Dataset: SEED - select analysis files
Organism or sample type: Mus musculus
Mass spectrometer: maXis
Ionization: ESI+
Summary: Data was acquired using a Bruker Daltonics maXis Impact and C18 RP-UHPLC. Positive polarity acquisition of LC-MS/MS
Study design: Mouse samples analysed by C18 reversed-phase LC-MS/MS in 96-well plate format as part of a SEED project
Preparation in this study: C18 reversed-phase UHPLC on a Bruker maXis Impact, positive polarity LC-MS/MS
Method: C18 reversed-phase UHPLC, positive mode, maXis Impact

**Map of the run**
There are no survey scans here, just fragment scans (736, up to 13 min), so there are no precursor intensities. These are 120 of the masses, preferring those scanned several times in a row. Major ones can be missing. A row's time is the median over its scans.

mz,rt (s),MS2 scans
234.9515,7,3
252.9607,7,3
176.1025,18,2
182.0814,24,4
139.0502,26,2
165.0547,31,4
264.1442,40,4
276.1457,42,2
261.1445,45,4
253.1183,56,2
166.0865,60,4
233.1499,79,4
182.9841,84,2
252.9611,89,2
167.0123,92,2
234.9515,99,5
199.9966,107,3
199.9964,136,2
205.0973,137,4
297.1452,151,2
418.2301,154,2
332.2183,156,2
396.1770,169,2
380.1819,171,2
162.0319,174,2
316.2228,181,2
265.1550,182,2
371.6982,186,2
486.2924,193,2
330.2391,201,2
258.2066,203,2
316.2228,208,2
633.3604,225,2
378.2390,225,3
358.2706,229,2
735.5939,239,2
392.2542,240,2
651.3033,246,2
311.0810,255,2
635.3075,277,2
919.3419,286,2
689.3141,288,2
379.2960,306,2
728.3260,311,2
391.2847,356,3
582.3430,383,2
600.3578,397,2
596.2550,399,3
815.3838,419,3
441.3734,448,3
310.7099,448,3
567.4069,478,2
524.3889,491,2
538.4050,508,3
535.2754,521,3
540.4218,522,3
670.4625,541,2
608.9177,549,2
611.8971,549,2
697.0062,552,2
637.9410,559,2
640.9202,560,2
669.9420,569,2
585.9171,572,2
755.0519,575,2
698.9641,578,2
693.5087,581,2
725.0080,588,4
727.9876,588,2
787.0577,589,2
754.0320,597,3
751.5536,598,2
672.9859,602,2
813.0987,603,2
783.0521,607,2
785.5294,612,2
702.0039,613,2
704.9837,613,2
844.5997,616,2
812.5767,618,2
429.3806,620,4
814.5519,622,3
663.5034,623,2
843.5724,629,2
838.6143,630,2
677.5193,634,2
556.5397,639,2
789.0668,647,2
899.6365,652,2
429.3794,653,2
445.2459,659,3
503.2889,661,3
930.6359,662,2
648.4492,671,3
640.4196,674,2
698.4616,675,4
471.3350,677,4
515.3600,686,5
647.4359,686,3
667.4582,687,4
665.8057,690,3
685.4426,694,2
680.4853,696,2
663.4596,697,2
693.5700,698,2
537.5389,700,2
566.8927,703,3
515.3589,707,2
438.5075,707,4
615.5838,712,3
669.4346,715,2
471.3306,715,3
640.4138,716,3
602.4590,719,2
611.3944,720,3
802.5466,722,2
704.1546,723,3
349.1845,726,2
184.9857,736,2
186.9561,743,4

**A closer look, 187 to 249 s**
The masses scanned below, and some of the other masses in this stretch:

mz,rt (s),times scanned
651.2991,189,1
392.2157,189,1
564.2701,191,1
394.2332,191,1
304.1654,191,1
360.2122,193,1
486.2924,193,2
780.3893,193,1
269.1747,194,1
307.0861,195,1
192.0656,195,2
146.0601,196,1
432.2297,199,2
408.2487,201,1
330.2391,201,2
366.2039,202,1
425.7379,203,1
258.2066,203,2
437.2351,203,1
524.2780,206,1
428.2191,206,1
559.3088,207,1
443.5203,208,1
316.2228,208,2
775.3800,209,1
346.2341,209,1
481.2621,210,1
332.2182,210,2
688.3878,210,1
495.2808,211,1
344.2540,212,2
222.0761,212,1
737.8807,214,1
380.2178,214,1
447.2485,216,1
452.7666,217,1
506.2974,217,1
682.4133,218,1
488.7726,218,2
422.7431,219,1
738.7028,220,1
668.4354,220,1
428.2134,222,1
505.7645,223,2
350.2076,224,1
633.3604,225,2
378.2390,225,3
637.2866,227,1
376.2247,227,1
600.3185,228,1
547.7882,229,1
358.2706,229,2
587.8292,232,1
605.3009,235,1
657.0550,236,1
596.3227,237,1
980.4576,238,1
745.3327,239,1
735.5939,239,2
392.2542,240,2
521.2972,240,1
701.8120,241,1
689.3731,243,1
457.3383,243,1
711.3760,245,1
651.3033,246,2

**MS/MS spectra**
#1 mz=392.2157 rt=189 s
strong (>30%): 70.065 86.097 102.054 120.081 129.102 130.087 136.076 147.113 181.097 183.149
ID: Fragments with one fitting formula: 147.113 C6H15N2O2+, 136.076 C8H10NO+, 130.087 C6H12NO2+, 129.102 C6H13N2O+, 120.081 C8H10N+, 86.097 C5H12N+, 70.065 C4H8N+. Possible markers: 136.076 (tyrosine immonium), 120.081 (phenylalanine immonium), 86.097 (leucine or isoleucine immonium). No confident formula. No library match.

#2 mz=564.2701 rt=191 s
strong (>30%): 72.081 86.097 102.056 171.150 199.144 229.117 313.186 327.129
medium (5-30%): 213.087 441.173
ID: Fragments with one fitting formula: 171.150 C9H19N2O+, 86.097 C5H12N+, 72.081 C4H10N+. Possible markers: 86.097 (leucine or isoleucine immonium). No confident formula. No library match.

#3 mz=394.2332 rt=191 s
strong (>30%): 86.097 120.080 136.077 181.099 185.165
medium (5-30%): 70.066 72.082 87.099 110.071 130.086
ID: [M+H]+ of C20H31N3O5; a weak lead is Leu-Val-Tyr, CC(C)CC(N)C(=O)NC(C(=O)NC(Cc1ccc(O)cc1)C(=O)O)C(C)C or something close to it. Estimated probability 0.51. Likely class: Polypeptides.
Peak assignments: 185.165: C10H21N2O+; 136.077: C8H10NO+; 130.086: C6H12NO2+; 120.080: C8H10N+; 110.071: C5H8N3+; 86.097: C5H12N+; 72.082: C4H10N+; 70.066: C4H8N+

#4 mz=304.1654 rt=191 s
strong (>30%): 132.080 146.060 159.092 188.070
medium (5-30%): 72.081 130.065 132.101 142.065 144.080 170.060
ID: [M+H]+ of C16H21N3O3; a weak lead is Val-trp, CC(C)C(N)C(=O)NC(Cc1c[nH]c2ccccc12)C(=O)O or something close to it. Estimated probability 0.60. Likely class: Carboxylic acids and derivatives.
Peak assignments: 188.070: C11H10NO2+; 170.060: C11H8NO+; 159.092: C10H11N2+; 146.060: C9H8NO+; 144.080: C10H10N+; 142.065: C10H8N+; 132.080: C9H10N+; 130.065: C9H8N+; 72.081: C4H10N+

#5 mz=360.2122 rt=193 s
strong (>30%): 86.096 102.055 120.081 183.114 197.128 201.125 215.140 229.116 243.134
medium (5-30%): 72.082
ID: C16H30N3O6+; most likely C16H29N3O6 as [M+H]+. No structure assigned. Estimated probability 0.86.
Peak assignments: 243.134: C11H19N2O4+; 197.128: C10H17N2O2+; 120.081: C8H10N+; 102.055: C4H8NO2+; 86.096: C5H12N+; 72.082: C4H10N+

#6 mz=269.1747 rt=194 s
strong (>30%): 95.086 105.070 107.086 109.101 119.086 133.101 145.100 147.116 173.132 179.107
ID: Fragments with one fitting formula: 133.101 C10H13+, 119.086 C9H11+, 109.101 C8H13+, 107.086 C8H11+, 105.070 C8H9+, 95.086 C7H11+. No confident formula. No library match.

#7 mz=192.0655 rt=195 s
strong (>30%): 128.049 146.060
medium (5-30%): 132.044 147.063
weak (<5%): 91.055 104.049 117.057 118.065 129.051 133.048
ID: [M+H]+ of (2-oxo-2,3-dihydro-1H-indol-3-yl)acetic acid (C10H9NO3); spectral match. O=C(O)CC1C(O)=Nc2ccccc21 Ambiguous: 2-oxo-1,2,3,4-tetrahydroquinoline-4-carboxylic acid (O=C1CC(C(=O)O)c2ccccc2N1) fits too. Belongs to Organoheterocyclic compounds / Indoles and derivatives.
Peak assignments: 146.060: C9H8NO+ (CH2O2 lost); 132.044: C8H6NO+ (C2H4O2 lost); 128.049: C9H6N+ (CH2O2 + H2O lost); 118.065: C8H8N+ (C2H2O3 lost); 104.049: C7H6N+ (C3H4O3 lost); 91.055: C7H7+

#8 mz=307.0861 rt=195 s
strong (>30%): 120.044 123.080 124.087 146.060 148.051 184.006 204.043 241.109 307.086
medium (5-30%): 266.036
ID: [M+H]+ of C13H14N4O3S; best candidate, uncertain: Cc1cc(C)nc(NS(=O)(=O)c2ccc(NC=O)cc2)n1. Estimated probability 0.70. Likely class: Benzene and substituted derivatives.
Peak assignments: 307.086: C13H15N4O3S+ (precursor); 241.109: C13H13N4O+ (H2O2S lost); 204.043: C6H10N3O3S+; 184.006: C7H6NO3S+; 148.051: C7H6N3O+; 146.060: C9H8NO+; 124.087: C6H10N3+; 120.044: C7H6NO+
Possible structures for C13H14N4O3S [M+H]+ (probability): Cc1cc(C)nc(NS(=O)(=O)c2ccc(NC=O)cc2)n1 (0.70); none of these (0.30)

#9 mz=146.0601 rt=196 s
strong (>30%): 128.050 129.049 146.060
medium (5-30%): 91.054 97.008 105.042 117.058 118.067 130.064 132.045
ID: Ion formula C9H8NO+; adduct and structure open. Possibly formed in the source. Estimated probability 0.98.
Peak assignments: 146.060: C9H8NO+ (precursor); 132.045: C8H6NO+ (CH2 lost); 128.050: C9H6N+ (H2O lost); 117.058: C8H7N+•; 91.054: C7H7+ (C2HNO lost)

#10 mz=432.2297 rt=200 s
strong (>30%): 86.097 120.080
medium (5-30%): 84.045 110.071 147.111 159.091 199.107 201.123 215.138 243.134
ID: Fragments with one fitting formula: 120.080 C8H10N+, 86.097 C5H12N+, 84.045 C4H6NO+. Possible markers: 120.080 (phenylalanine immonium), 86.097 (leucine or isoleucine immonium), 84.045 (glutamate or glutamine fragment). No confident formula. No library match.

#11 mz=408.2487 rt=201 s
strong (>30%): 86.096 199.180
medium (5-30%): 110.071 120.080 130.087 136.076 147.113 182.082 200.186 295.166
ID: Likely Leu-Leu-Tyr, CC(C)CC(N)C(=O)NC(CC(C)C)C(=O)NC(Cc1ccc(O)cc1)C(=O)O or a close isomer (C21H33N3O5, [M+H]+). Estimated probability 0.84.
Peak assignments: 295.166: C15H23N2O4+; 199.180: C11H23N2O+; 182.082: C9H12NO3+; 147.113: C6H15N2O2+; 136.076: C8H10NO+; 120.080: C8H10N+; 110.071: C5H8N3+; 86.096: C5H12N+
Possible structures for C21H33N3O5 [M+H]+ (probability): Leu-Leu-Tyr, CC(C)CC(N)C(=O)NC(CC(C)C)C(=O)NC(Cc1ccc(O)cc1)C(=O)O (0.06); Leu-Ile-Tyr, CCC(C)C(NC(=O)C(N)CC(C)C)C(=O)NC(Cc1ccc(O)cc1)C(=O)O (0.05); Ile-Leu-Tyr, CCC(C)C(N)C(=O)NC(CC(C)C)C(=O)NC(Cc1ccc(O)cc1)C(=O)O (0.03); none of these (0.86)

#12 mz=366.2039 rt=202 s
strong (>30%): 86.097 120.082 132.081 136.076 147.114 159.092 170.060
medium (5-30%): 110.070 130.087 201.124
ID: Best ion formula, uncertain: C18H28N3O5+. This scan alone may not settle the call. Estimated probability 0.68.
Peak assignments: 201.124: C9H17N2O3+; 170.060: C11H8NO+; 159.092: C10H11N2+; 136.076: C8H10NO+; 132.081: C9H10N+; 120.082: C8H10N+; 110.070: C5H8N3+; 86.097: C5H12N+
Possible structures for C18H27N3O5 [M+H]+ (probability): Val-Thr-Phe, CC(C)C(N)C(=O)NC(C(=O)NC(Cc1ccccc1)C(=O)O)C(C)O (0.07); Thr-Val-Phe, CC(C)C(NC(=O)C(N)C(C)O)C(=O)NC(Cc1ccccc1)C(=O)O (0.05); none of these (0.88)

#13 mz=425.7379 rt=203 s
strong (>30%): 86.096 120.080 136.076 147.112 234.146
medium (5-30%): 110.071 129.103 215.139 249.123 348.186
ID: Fragments with one fitting formula: 147.112 C6H15N2O2+, 136.076 C8H10NO+, 129.103 C6H13N2O+, 110.071 C5H8N3+, 86.096 C5H12N+. Possible markers: 136.076 (tyrosine immonium), 110.071 (histidine immonium), 86.096 (leucine or isoleucine immonium). No confident formula. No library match.

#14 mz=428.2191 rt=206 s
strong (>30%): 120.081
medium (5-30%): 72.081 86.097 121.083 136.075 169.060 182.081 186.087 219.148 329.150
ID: [M+H]+ of C23H29N3O5; a weak lead is Val-Phe-Tyr, CC(C)C(N)C(=O)NC(Cc1ccccc1)C(=O)NC(Cc1ccc(O)cc1)C(=O)O or something close to it. Estimated probability 0.53.
Peak assignments: 329.150: C18H21N2O4+ (C5H9NO lost); 186.087: C7H12N3O3+; 182.081: C9H12NO3+; 169.060: C7H9N2O3+; 136.075: C8H10NO+; 120.081: C8H10N+; 86.097: C5H12N+; 72.081: C4H10N+

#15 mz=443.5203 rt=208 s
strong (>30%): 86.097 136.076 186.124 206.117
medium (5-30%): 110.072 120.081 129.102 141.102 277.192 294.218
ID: Fragments with one fitting formula: 141.102 C7H13N2O+, 136.076 C8H10NO+, 129.102 C6H13N2O+, 120.081 C8H10N+, 110.072 C5H8N3+. Possible markers: 136.076 (tyrosine immonium), 120.081 (phenylalanine immonium), 110.072 (histidine immonium). No confident formula. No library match.

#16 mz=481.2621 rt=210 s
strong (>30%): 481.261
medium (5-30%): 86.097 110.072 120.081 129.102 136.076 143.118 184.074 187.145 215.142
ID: Fragments with one fitting formula: 143.118 C7H15N2O+, 136.076 C8H10NO+, 120.081 C8H10N+, 110.072 C5H8N3+. Possible markers: 136.076 (tyrosine immonium), 120.081 (phenylalanine immonium), 110.072 (histidine immonium). No confident formula. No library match.

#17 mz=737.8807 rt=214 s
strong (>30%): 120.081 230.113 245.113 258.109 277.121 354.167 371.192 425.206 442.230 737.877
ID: Fragments with one fitting formula: 120.081 C8H10N+. Possible markers: 120.081 (phenylalanine immonium). No confident formula. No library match.

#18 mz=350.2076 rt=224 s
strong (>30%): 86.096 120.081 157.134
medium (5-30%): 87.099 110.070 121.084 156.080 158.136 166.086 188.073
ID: [M+H]+ of C18H27N3O4; a weak lead is Ile-Ala-Phe, CCC(C)C(N)C(=O)NC(C)C(=O)NC(Cc1ccccc1)C(=O)O or something close to it. Estimated probability 0.69. Likely class: Polypeptides.
Peak assignments: 166.086: C9H12NO2+; 157.134: C8H17N2O+; 120.081: C8H10N+; 110.070: C5H8N3+; 86.096: C5H12N+

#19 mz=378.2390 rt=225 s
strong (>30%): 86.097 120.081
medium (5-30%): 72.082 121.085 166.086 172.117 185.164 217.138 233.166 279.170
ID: C20H32N3O4+; most likely C20H31N3O4 as [M+H]+. No structure assigned. Estimated probability 0.94. Likely class: Polypeptides.
Peak assignments: 279.170: C15H23N2O3+ (C5H9NO lost); 185.164: C10H21N2O+; 166.086: C9H12NO2+; 120.081: C8H10N+; 86.097: C5H12N+
Possible structures for C20H31N3O4 [M+H]+ (probability): Val-Leu-Phe, CC(C)CC(NC(=O)C(N)C(C)C)C(=O)NC(Cc1ccccc1)C(=O)O (0.19); Val-Ile-Phe, CCC(C)C(NC(=O)C(N)C(C)C)C(=O)NC(Cc1ccccc1)C(=O)O (0.08); none of these (0.73)

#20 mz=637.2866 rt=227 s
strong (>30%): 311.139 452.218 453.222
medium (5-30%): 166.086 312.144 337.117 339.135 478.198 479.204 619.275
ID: C33H41N4O9+; most likely C33H40N4O9 as [M+H]+. No structure assigned. Estimated probability 0.93.
Peak assignments: 619.275: C33H39N4O8+ (H2O lost); 479.204: C23H31N2O9+; 478.198: C26H28N3O6+; 452.218: C25H30N3O5+; 339.135: C19H19N2O4+; 337.117: C19H17N2O4+; 311.139: C18H19N2O3+; 166.086: C9H12NO2+
Possible structures for C33H40N4O9 [M+H]+ (probability): CC1=C(CCC(=O)O)C(=Cc2[nH]c(CC3NC(=O)C(C(O)CO)=C3C)c(C)c2CCC(=O)O)N=C1C=C1NC(=O)C(C)=C1CCO (in silico) (0.06); Cc1c(C=O)[nH]c(Cc2[nH]c3c(c2C)C(=O)C(C(=O)O)C3c2[nH]c(CC3NC(=O)C(CO)C3C)c(C)c2CCC(=O)O)c1CCO (in silico) (0.04); none of these (0.90)

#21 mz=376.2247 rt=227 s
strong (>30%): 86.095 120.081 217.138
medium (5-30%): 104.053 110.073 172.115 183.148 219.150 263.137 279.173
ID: Fragments with one fitting formula: 120.081 C8H10N+. Possible markers: 120.081 (phenylalanine immonium). No confident formula. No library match.

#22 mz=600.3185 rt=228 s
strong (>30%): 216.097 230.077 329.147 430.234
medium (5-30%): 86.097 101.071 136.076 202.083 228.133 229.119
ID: Fragments with one fitting formula: 136.076 C8H10NO+, 101.071 C4H9N2O+. Possible markers: 136.076 (tyrosine immonium). No confident formula. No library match.

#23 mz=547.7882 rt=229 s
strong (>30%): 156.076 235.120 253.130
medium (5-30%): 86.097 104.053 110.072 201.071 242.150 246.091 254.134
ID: Fragments with one fitting formula: 156.076 C6H10N3O2+, 110.072 C5H8N3+, 86.097 C5H12N+. Possible markers: 110.072 (histidine immonium), 86.097 (leucine or isoleucine immonium). No confident formula. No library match.

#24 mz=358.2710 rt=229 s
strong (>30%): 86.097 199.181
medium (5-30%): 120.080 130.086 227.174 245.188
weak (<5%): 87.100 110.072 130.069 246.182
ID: C18H36N3O4+; most likely C18H35N3O4 as [M+H]+. No structure assigned. Estimated probability 0.95.
Peak assignments: 199.181: C11H23N2O+; 130.086: C6H12NO2+; 120.080: C8H10N+; 110.072: C5H8N3+; 86.097: C5H12N+
Possible structures for C18H35N3O4 [M+H]+ (probability): Leu-leu-leu, CC(C)CC(N)C(=O)NC(CC(C)C)C(=O)NC(CC(C)C)C(=O)O (0.15); Ile-Ile-Ile, CCC(C)C(N)C(=O)NC(C(=O)NC(C(=O)O)C(C)CC)C(C)CC (0.04); none of these (0.81)

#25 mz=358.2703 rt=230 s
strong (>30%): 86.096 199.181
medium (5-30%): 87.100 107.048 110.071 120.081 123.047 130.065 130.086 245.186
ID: C18H36N3O4+; most likely C18H35N3O4 as [M+H]+. No structure assigned. This scan alone may not settle the call. Estimated probability 0.91.
Peak assignments: 245.186: C12H25N2O3+; 199.181: C11H23N2O+; 130.086: C6H12NO2+; 130.065: C9H8N+; 120.081: C8H10N+; 110.071: C5H8N3+; 86.096: C5H12N+
Possible structures for C18H35N3O4 [M+H]+ (probability): Leu-leu-leu, CC(C)CC(N)C(=O)NC(CC(C)C)C(=O)NC(CC(C)C)C(=O)O (0.12); Leu-Leu-Ile, CCC(C)C(NC(=O)C(CC(C)C)NC(=O)C(N)CC(C)C)C(=O)O (0.03); Ile-Ile-Ile, CCC(C)C(N)C(=O)NC(C(=O)NC(C(=O)O)C(C)CC)C(C)CC (0.03); none of these (0.82)

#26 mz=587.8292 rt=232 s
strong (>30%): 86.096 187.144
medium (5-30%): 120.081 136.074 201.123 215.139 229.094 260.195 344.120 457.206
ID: Fragments with one fitting formula: 120.081 C8H10N+, 86.096 C5H12N+. Possible markers: 120.081 (phenylalanine immonium). No confident formula. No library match.

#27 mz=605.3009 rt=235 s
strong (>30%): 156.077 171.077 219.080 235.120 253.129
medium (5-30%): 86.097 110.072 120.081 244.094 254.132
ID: Fragments with one fitting formula: 171.077 C7H11N2O3+, 156.077 C6H10N3O2+, 120.081 C8H10N+, 86.097 C5H12N+. Possible markers: 120.081 (phenylalanine immonium), 86.097 (leucine or isoleucine immonium). No confident formula. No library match.

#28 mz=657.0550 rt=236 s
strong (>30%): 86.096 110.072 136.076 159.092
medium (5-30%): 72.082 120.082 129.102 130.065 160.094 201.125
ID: Fragments with one fitting formula: 159.092 C10H11N2+, 136.076 C8H10NO+, 130.065 C9H8N+, 86.096 C5H12N+. Possible markers: 159.092 (tryptophan immonium), 136.076 (tyrosine immonium), 130.065 (indole methylene). No confident formula. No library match.

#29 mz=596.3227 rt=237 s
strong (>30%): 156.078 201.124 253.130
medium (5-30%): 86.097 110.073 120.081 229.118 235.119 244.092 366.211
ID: Fragments with one fitting formula: 120.081 C8H10N+. No confident formula. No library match.

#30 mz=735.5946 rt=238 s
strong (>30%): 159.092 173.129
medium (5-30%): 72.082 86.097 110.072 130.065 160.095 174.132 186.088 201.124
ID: Fragments with one fitting formula: 173.129 C8H17N2O2+, 159.092 C10H11N2+, 130.065 C9H8N+, 86.097 C5H12N+. Possible markers: 159.092 (tryptophan immonium), 130.065 (indole methylene), 86.097 (leucine or isoleucine immonium). No confident formula. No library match.

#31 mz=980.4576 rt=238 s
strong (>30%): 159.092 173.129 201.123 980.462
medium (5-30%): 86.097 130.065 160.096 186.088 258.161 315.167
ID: Fragments with one fitting formula: 173.129 C8H17N2O2+, 159.092 C10H11N2+, 130.065 C9H8N+. Possible markers: 159.092 (tryptophan immonium), 130.065 (indole methylene). No confident formula. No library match.

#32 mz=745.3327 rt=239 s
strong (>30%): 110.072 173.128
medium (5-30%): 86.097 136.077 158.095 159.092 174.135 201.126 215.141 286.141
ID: Fragments with one fitting formula: 174.135 C6H16N5O+, 173.128 C8H17N2O2+, 159.092 C10H11N2+, 110.072 C5H8N3+. Possible markers: 159.092 (tryptophan immonium), 110.072 (histidine immonium). No confident formula. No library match.

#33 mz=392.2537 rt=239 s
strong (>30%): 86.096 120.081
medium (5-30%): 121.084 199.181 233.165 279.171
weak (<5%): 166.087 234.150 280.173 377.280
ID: C21H34N3O4+; most likely C21H33N3O4 as [M+H]+. No structure assigned. Estimated probability 0.97.
Peak assignments: 233.165: C14H21N2O+; 199.181: C11H23N2O+; 120.081: C8H10N+; 86.096: C5H12N+
Possible structures for C21H33N3O4 [M+H]+ (probability): Leu-Leu-Phe, CC(C)CC(N)C(=O)NC(CC(C)C)C(=O)NC(Cc1ccccc1)C(=O)O (0.23); Ile-Leu-Phe, CCC(C)C(N)C(=O)NC(CC(C)C)C(=O)NC(Cc1ccccc1)C(=O)O (0.04); Leu-Ile-Phe, CCC(C)C(NC(=O)C(N)CC(C)C)C(=O)NC(Cc1ccccc1)C(=O)O (0.03); none of these (0.70)

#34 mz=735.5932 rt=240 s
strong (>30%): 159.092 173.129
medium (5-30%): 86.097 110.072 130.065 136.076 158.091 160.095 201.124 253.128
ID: Fragments with one fitting formula: 159.092 C10H11N2+, 136.076 C8H10NO+, 130.065 C9H8N+, 110.072 C5H8N3+. Possible markers: 159.092 (tryptophan immonium), 130.065 (indole methylene). No confident formula. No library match.

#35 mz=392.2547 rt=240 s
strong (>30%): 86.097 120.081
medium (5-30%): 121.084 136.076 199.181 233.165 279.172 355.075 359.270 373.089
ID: C21H34N3O4+; most likely C21H33N3O4 as [M+H]+. No structure assigned. This scan alone may not settle the call. Estimated probability 0.85.
Peak assignments: 233.165: C14H21N2O+; 199.181: C11H23N2O+; 136.076: C8H10NO+; 120.081: C8H10N+; 86.097: C5H12N+

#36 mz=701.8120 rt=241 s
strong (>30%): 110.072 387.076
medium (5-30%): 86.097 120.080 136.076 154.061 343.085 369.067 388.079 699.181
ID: Fragments with one fitting formula: 154.061 C6H8N3O2+, 136.076 C8H10NO+, 86.097 C5H12N+. No confident formula. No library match.

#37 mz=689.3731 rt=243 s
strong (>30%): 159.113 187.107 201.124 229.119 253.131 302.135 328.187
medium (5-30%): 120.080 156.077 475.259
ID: Fragments with one fitting formula: 159.113 C7H15N2O2+, 156.077 C6H10N3O2+, 120.080 C8H10N+. Possible markers: 120.080 (phenylalanine immonium). No confident formula. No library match.

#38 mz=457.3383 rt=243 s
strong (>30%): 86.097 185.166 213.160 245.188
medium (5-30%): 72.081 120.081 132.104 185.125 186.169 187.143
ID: C23H45N4O5+; most likely C23H44N4O5 as [M+H]+. No structure assigned. This scan alone may not settle the call. Estimated probability 0.90.
Peak assignments: 245.188: C15H23N3+•; 213.160: C11H21N2O2+; 120.081: C8H10N+; 86.097: C5H12N+; 72.081: C4H10N+

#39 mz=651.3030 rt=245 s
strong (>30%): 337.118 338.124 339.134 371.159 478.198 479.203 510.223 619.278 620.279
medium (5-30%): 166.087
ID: C34H43N4O9+; most likely C34H42N4O9 as [M+H]+. No structure assigned. Estimated probability 0.89. Likely class: Tetrapyrroles and derivatives.
Peak assignments: 619.278: C33H39N4O8+ (CH4O lost); 510.223: C27H32N3O7+; 478.198: C26H28N3O6+; 371.159: C20H23N2O5+; 339.134: C19H19N2O4+; 338.124: C16H20NO7+; 337.118: C19H17N2O4+; 166.087: C9H12NO2+
Possible structures for C34H42N4O9 [M+H]+ (probability): COC(=O)C1C(=O)c2c([nH]c(CC3NC(=O)C(C)=C3CCO)c2C)C1c1[nH]c(CC2NC(=O)C(CCO)=C2C)c(C)c1CCC(=O)O (in silico) (0.17); none of these (0.83)

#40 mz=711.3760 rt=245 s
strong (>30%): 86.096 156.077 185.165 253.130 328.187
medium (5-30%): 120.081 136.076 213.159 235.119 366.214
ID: Fragments with one fitting formula: 156.077 C6H10N3O2+, 136.076 C8H10NO+, 120.081 C8H10N+. Possible markers: 136.076 (tyrosine immonium), 120.081 (phenylalanine immonium). No confident formula. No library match.

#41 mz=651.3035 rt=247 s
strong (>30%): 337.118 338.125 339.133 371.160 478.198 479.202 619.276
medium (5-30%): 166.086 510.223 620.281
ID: C34H43N4O9+; most likely C34H42N4O9 as [M+H]+. No structure assigned. Estimated probability 0.88. Likely class: Tetrapyrroles and derivatives.
Peak assignments: 619.276: C33H39N4O8+ (CH4O lost); 510.223: C27H32N3O7+; 478.198: C26H28N3O6+; 371.160: C20H23N2O5+; 339.133: C19H19N2O4+; 338.125: C19H18N2O4+•; 337.118: C19H17N2O4+; 166.086: C9H12NO2+
Possible structures for C34H42N4O9 [M+H]+ (probability): COC(=O)C1C(=O)c2c([nH]c(CC3NC(=O)C(C)=C3CCO)c2C)C1c1[nH]c(CC2NC(=O)C(CCO)=C2C)c(C)c1CCC(=O)O (in silico) (0.17); none of these (0.83)

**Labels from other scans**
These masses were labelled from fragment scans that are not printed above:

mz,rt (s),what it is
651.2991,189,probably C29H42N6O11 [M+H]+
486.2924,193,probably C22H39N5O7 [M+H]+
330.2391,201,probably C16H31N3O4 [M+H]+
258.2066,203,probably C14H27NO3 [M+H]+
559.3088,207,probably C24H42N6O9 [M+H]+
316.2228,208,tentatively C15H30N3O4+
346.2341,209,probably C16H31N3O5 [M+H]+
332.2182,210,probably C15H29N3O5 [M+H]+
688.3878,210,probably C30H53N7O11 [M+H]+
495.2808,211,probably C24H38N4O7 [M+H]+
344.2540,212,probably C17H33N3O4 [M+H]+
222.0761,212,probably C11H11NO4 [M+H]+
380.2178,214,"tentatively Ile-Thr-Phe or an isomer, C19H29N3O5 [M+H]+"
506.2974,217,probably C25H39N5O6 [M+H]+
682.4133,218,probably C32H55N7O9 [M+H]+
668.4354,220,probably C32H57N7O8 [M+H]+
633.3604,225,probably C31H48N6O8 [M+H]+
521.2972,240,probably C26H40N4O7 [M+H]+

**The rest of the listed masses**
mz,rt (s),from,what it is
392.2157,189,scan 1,unassigned
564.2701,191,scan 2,unassigned
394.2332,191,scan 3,"tentatively Leu-Val-Tyr or an isomer, C20H31N3O5 [M+H]+"
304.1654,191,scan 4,"tentatively Val-trp or an isomer, C16H21N3O3 [M+H]+"
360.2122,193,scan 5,probably C16H29N3O6 [M+H]+
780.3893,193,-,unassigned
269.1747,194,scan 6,unassigned
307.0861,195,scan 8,"tentatively Cc1cc(C)nc(NS(=O)(=O)c2ccc(NC=O)cc2)n1, C13H14N4O3S [M+H]+"
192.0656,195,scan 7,"putatively (2-oxo-2,3-dihydro-1H-indol-3-yl)acetic acid or an isomer, C10H9NO3 [M+H]+"
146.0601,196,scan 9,probably C9H8NO+
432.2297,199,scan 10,unassigned
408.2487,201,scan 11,"likely Leu-Leu-Tyr or an isomer, C21H33N3O5 [M+H]+"
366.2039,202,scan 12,tentatively C18H28N3O5+
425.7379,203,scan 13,unassigned
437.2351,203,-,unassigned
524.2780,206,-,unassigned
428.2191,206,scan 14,"tentatively Val-Phe-Tyr or an isomer, C23H29N3O5 [M+H]+"
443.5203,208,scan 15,unassigned
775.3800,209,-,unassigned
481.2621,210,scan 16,unassigned
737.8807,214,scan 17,unassigned
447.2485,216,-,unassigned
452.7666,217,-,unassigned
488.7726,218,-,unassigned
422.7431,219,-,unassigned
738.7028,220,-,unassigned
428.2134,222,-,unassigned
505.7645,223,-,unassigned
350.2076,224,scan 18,"tentatively Ile-Ala-Phe or an isomer, C18H27N3O4 [M+H]+"
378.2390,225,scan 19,probably C20H31N3O4 [M+H]+
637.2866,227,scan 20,probably C33H40N4O9 [M+H]+
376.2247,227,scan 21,unassigned
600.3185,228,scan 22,unassigned
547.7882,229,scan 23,unassigned
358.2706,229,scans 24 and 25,probably C18H35N3O4 [M+H]+
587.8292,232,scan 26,unassigned
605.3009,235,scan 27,unassigned
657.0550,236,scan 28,unassigned
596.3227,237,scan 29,unassigned
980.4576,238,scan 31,unassigned
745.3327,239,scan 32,unassigned
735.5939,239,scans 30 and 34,unassigned
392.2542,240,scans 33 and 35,probably C21H33N3O4 [M+H]+
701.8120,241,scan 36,unassigned
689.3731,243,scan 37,unassigned
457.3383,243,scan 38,probably C23H44N4O5 [M+H]+
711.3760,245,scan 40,unassigned
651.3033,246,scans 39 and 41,probably C34H42N4O9 [M+H]+